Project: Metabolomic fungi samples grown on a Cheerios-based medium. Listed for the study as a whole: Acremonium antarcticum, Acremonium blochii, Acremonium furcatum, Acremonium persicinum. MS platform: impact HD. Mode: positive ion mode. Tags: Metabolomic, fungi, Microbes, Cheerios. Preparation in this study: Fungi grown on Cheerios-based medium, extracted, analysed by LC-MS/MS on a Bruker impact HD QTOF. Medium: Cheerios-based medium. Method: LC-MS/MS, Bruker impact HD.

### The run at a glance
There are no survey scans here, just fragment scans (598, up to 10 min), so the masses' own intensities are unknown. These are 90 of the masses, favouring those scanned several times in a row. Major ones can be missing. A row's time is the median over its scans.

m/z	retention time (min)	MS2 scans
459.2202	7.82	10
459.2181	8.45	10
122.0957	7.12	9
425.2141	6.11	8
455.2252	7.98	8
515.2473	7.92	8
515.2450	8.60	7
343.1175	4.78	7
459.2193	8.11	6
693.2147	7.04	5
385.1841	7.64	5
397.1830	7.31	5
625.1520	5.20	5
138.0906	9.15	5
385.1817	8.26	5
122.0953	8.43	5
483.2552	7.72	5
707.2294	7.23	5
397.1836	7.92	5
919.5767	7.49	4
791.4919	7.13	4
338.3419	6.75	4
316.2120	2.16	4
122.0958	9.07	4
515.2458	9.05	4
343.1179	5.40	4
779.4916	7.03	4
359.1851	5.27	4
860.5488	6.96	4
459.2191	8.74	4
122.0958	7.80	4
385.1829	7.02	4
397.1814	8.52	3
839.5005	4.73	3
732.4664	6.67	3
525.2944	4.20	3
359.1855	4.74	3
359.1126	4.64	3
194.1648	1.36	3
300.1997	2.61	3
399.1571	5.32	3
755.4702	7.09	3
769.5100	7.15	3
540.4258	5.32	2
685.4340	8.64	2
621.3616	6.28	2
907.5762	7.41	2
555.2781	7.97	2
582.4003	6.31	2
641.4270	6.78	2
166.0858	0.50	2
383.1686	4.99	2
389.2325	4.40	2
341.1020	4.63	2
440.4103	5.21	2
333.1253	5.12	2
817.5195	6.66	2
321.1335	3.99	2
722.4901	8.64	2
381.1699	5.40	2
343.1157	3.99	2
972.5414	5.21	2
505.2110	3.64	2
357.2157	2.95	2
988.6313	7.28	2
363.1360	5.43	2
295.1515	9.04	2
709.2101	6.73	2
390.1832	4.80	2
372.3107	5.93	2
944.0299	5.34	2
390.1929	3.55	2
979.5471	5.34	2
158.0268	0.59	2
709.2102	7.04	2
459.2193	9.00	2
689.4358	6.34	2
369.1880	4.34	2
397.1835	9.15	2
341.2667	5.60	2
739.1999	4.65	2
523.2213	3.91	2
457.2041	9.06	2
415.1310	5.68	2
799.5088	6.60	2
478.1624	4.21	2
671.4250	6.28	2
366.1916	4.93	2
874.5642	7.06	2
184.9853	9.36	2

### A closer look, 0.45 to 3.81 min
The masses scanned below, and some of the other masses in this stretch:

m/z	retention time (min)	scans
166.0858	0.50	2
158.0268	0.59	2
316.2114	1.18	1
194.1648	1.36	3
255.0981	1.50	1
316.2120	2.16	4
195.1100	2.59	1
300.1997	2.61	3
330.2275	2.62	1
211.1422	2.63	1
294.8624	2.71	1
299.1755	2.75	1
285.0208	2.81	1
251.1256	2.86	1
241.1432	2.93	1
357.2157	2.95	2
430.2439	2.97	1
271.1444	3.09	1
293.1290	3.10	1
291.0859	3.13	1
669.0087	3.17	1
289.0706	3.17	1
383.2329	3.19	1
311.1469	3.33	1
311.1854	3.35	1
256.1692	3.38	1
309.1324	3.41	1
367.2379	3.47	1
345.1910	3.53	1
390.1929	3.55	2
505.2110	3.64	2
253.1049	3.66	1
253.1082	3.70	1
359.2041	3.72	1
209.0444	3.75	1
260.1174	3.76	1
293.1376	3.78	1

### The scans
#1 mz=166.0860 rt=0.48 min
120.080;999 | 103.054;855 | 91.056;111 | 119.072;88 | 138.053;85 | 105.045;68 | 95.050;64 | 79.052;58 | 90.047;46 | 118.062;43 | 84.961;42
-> [M+H]+ of C9H11NO2, probably Phenylalanine, NC(Cc1ccccc1)C(=O)O. Class: Carboxylic acids and derivatives.
Peaks:
103.054 C8H7+ (loss of CH5NO2)
120.080 C8H10N+ phenylalanine immonium
Candidates for C9H11NO2 [M+H]+, with the chance of each:
0.83 Phenylalanine, NC(Cc1ccccc1)C(=O)O
0.17 not listed

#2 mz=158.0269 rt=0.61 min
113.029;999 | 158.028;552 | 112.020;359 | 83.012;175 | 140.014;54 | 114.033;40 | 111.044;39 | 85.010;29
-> [M+H]+ of C6H7NO2S, probably Cc1ncsc1CC(=O)O.
Peaks:
83.012 C4H3O2+ (loss of C2H5NS)
158.028 C6H8NO2S+ (precursor)
Candidates for C6H7NO2S [M+H]+, with the chance of each:
0.74 Cc1ncsc1CC(=O)O
0.26 not listed

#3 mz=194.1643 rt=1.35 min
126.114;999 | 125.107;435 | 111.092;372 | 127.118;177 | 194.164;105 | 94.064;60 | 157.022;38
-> Fragments with one fitting formula: 125.107 C7H13N2+, 94.064 C6H8N+.

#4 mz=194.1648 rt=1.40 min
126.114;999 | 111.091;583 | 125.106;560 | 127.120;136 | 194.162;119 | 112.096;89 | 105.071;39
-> Best ion formula, uncertain: C11H20N3+. This spectrum alone may not be enough to confirm it.
Peaks:
111.091 C6H11N2+ (loss of C5H9N)
194.162 C11H20N3+ (precursor)

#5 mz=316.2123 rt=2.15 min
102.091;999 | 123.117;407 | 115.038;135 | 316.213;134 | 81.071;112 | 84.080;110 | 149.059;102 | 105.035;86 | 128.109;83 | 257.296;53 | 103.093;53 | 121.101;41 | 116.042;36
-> Ion C16H30NO5+, likely [M+H]+ of C16H29NO5; structure open.
Peaks:
81.071 C6H9+
84.080 C5H10N+
102.091 C5H12NO+
115.038 C5H7O3+
121.101 C9H13+
123.117 C9H15+
149.059 C9H9O2+
316.213 C16H30NO5+ (precursor)
Candidates for C16H29NO5 [M+H]+, with the chance of each:
0.11 COC(=O)CCC(=O)OCCN1C(C)(C)CC(O)CC1(C)C
0.03 CC1(C)CC(OC(=O)CCCC(=O)O)CC(C)(C)N1CCO (in silico)
0.03 COC(=O)CCC(=O)OC1CC(C)(C)N(CCO)C(C)(C)C1 (in silico)
0.83 not listed

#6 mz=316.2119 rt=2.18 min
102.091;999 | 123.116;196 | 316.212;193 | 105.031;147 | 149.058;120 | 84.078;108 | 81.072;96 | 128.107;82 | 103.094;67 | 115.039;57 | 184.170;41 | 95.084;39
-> Best ion formula, uncertain: C16H30NO5+. A better scan would help confirm this.
Peaks:
115.039 C5H7O3+
123.116 C9H15+
316.212 C16H30NO5+ (precursor)

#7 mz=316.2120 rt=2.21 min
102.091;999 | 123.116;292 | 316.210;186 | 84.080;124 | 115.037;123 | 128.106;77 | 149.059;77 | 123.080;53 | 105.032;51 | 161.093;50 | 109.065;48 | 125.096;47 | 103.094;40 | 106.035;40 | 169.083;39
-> Ion C16H30NO5+, likely [M+H]+ of C16H29NO5; structure open.
Peaks:
84.080 C5H10N+
102.091 C5H12NO+
109.065 C7H9O+
123.080 C8H11O+
123.116 C9H15+
125.096 C8H13O+
128.106 C7H14NO+
149.059 C9H9O2+
316.210 C16H30NO5+ (precursor)
Candidates for C16H29NO5 [M+H]+, with the chance of each:
0.11 COC(=O)CCC(=O)OCCN1C(C)(C)CC(O)CC1(C)C
0.03 CC1(C)CC(OC(=O)CCCC(=O)O)CC(C)(C)N1CCO (in silico)
0.03 COC(=O)CCC(=O)OC1CC(C)(C)N(CCO)C(C)(C)C1 (in silico)
0.83 not listed

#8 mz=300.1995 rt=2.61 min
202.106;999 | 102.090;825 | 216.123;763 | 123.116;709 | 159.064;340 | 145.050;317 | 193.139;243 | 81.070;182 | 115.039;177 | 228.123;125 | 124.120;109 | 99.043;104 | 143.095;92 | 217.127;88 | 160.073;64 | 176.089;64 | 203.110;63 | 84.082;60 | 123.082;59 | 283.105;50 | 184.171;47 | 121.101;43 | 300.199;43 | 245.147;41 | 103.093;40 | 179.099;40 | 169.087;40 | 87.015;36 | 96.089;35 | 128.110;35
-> Reads as magnesium adduct ion (MgC12H31NO4Na+).

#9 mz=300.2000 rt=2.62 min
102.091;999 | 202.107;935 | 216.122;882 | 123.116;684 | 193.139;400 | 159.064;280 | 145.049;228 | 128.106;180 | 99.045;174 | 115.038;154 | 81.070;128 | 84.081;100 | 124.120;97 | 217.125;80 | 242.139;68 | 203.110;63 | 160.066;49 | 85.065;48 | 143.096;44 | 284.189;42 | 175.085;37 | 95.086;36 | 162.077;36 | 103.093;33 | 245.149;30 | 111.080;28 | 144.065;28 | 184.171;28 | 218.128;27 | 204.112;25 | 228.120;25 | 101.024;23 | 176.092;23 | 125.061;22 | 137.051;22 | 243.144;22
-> Reads as magnesium adduct ion (MgC12H31NO4Na+).

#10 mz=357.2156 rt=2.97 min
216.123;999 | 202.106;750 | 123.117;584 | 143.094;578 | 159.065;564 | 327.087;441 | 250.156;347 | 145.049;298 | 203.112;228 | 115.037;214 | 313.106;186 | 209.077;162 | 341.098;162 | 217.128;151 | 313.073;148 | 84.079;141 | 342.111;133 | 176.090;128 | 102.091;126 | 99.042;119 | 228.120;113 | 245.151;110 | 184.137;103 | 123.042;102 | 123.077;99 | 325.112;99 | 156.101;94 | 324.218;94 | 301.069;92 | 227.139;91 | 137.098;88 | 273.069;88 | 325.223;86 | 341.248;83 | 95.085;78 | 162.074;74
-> Reads as magnesium adduct ion (MgC17H34N2O2Cl+).

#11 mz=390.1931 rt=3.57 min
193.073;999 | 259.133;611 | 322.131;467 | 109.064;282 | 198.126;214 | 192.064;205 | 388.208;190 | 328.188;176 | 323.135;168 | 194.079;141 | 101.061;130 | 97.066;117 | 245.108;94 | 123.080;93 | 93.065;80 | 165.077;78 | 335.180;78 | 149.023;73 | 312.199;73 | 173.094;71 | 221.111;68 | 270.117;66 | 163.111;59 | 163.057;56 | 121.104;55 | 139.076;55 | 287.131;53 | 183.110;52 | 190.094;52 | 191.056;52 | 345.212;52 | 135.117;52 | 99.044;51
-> Best ion formula, uncertain: C22H24N5O2+.

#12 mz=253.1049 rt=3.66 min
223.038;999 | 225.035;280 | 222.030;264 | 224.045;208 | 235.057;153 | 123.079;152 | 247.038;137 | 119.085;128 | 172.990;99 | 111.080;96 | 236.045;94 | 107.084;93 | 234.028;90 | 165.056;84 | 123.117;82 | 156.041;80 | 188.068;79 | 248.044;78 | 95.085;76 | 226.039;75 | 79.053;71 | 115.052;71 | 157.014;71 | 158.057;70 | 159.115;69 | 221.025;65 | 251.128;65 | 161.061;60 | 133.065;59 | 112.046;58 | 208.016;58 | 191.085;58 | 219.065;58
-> Fragments with one fitting formula: 119.085 C9H11+, 111.080 C7H11O+, 95.085 C7H11+.

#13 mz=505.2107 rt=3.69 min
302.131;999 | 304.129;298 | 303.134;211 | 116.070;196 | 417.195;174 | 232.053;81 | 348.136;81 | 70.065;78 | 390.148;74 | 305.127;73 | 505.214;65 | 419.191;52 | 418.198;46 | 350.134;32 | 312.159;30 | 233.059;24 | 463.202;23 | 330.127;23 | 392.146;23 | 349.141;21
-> Losses from the precursor: C8H13NO5 to 302.131. Fragments with one fitting formula: 116.070 C5H10NO2+, 70.065 C4H8N+.

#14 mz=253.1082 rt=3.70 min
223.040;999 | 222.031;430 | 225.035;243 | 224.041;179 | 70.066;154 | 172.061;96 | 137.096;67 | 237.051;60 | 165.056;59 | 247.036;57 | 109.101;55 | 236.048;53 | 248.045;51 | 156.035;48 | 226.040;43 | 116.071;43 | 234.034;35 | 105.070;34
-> Fragments with one fitting formula: 137.096 C9H13O+, 109.101 C8H13+, 70.066 C4H8N+. Often a marker: 70.066 (proline immonium); isomers are possible.

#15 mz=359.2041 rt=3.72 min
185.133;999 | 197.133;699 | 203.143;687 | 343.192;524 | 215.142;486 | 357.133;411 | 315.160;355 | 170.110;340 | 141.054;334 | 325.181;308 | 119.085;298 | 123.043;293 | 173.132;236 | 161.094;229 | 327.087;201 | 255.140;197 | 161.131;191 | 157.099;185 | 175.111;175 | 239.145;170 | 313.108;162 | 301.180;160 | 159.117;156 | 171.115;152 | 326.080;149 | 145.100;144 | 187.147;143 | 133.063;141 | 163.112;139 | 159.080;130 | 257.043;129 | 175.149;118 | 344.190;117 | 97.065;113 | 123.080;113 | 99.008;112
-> [M+H]+ of C22H30O2S; best candidate, uncertain: Salirasib, CC(C)=CCCC(C)=CCCC(C)=CCSc1ccccc1C(=O)O. A better scan would help confirm this.
Peaks:
97.065 C6H9O+
119.085 C9H11+
123.080 C8H11O+
145.100 C11H13+
159.080 C11H11O+
163.112 C11H15O+
173.132 C13H17+
175.111 C12H15O+
185.133 C14H17+
187.147 C14H19+
197.133 C15H17+
203.143 C14H19O+
215.142 C15H19O+
239.145 C14H23OS+
255.140 C14H23O2S+
Candidates for C22H30O2S [M+H]+, with the chance of each:
0.54 Salirasib, CC(C)=CCCC(C)=CCCC(C)=CCSc1ccccc1C(=O)O
0.46 not listed

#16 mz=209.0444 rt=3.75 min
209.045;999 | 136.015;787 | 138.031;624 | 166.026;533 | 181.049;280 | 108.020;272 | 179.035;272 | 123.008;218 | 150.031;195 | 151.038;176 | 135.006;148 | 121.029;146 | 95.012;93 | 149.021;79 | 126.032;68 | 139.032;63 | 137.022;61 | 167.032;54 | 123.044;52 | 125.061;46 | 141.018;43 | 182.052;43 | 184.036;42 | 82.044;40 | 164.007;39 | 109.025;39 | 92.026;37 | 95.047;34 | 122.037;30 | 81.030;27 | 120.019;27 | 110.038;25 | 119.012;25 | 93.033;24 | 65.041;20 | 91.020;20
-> Ion formula C10H9O5+; adduct and structure open.
Peaks:
95.012 C5H3O2+
108.020 C6H4O2+•
121.029 C7H5O2+ (loss of C3H4O3)
136.015 C7H4O3+•
138.031 C7H6O3+•
141.018 C6H5O4+ (loss of C4H4O)
150.031 C8H6O3+•
151.038 C8H7O3+ (loss of C2H2O2)
166.026 C8H6O4+•
181.049 C9H9O4+ (loss of CO)
209.045 C10H9O5+ (precursor)

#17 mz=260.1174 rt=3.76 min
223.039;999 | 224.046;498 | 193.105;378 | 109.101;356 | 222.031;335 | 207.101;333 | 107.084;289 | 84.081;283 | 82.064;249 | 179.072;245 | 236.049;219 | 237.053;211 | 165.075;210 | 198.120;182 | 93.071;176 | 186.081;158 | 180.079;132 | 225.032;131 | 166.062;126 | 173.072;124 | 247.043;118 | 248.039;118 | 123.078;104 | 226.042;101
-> Fragments with one fitting formula: 109.101 C8H13+, 84.081 C5H10N+. Often a marker: 84.081 (lysine or pipecolate immonium); isomers are possible.

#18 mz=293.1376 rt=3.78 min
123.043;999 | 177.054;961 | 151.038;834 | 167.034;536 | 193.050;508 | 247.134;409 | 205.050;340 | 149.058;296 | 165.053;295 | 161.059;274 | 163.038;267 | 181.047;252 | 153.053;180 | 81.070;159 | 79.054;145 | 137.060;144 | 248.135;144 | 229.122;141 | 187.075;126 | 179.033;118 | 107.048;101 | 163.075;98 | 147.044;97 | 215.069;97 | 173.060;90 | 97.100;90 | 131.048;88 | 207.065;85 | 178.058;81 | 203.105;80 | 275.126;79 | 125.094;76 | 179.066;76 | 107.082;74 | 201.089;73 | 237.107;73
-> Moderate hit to curvularin, CC1CCCCCC(=O)c2c(O)cc(O)cc2CC(=O)O1; C16H20O5 as [M+H]+. The formula is firmer than the structure.
Peaks:
79.054 C6H7+
81.070 C6H9+
107.048 C7H7O+
131.048 C9H7O+
147.044 C9H7O2+
151.038 C8H7O3+
153.053 C8H9O3+
161.059 C10H9O2+
163.038 C9H7O3+
167.034 C8H7O4+
173.060 C11H9O2+
177.054 C10H9O3+
179.033 C9H7O4+
187.075 C12H11O2+
205.050 C11H9O4+ (loss of C5H12O)
229.122 C15H17O2+ (loss of CH2O2 + H2O)
275.126 C16H19O4+ (loss of H2O)

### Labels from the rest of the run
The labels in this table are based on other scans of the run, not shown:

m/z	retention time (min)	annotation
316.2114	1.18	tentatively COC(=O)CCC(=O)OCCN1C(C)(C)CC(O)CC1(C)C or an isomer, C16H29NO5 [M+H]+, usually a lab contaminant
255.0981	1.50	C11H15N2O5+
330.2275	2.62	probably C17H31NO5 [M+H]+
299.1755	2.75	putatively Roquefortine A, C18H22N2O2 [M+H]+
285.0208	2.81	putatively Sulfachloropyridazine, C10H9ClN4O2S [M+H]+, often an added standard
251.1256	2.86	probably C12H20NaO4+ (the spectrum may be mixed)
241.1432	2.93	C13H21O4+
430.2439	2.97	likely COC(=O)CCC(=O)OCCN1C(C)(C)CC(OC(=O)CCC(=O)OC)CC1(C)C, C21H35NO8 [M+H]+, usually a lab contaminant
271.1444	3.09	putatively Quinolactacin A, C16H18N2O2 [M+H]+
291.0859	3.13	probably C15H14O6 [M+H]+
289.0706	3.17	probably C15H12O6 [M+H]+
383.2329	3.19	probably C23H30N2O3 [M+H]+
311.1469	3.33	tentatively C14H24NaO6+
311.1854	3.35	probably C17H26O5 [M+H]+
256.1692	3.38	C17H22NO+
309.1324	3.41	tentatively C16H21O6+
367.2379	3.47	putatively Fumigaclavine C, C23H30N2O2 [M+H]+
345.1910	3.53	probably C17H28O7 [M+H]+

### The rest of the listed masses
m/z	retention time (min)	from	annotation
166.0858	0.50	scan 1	likely Phenylalanine, C9H11NO2 [M+H]+
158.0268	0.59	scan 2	likely Cc1ncsc1CC(=O)O, C6H7NO2S [M+H]+
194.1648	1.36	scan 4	tentatively C11H20N3+
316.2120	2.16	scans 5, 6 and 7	probably C16H29NO5 [M+H]+
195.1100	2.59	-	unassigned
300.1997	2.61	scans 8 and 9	probably a magnesium adduct ion
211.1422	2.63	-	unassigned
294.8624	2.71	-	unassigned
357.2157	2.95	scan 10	probably a magnesium adduct ion
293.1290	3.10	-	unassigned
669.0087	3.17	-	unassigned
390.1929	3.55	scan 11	tentatively C22H24N5O2+
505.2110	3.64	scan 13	unassigned
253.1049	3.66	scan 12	unassigned
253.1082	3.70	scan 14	unassigned
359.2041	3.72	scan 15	tentatively Salirasib, C22H30O2S [M+H]+
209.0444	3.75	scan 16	C10H9O5+
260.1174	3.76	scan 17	unassigned
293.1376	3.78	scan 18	tentatively curvularin or an isomer, C16H20O5 [M+H]+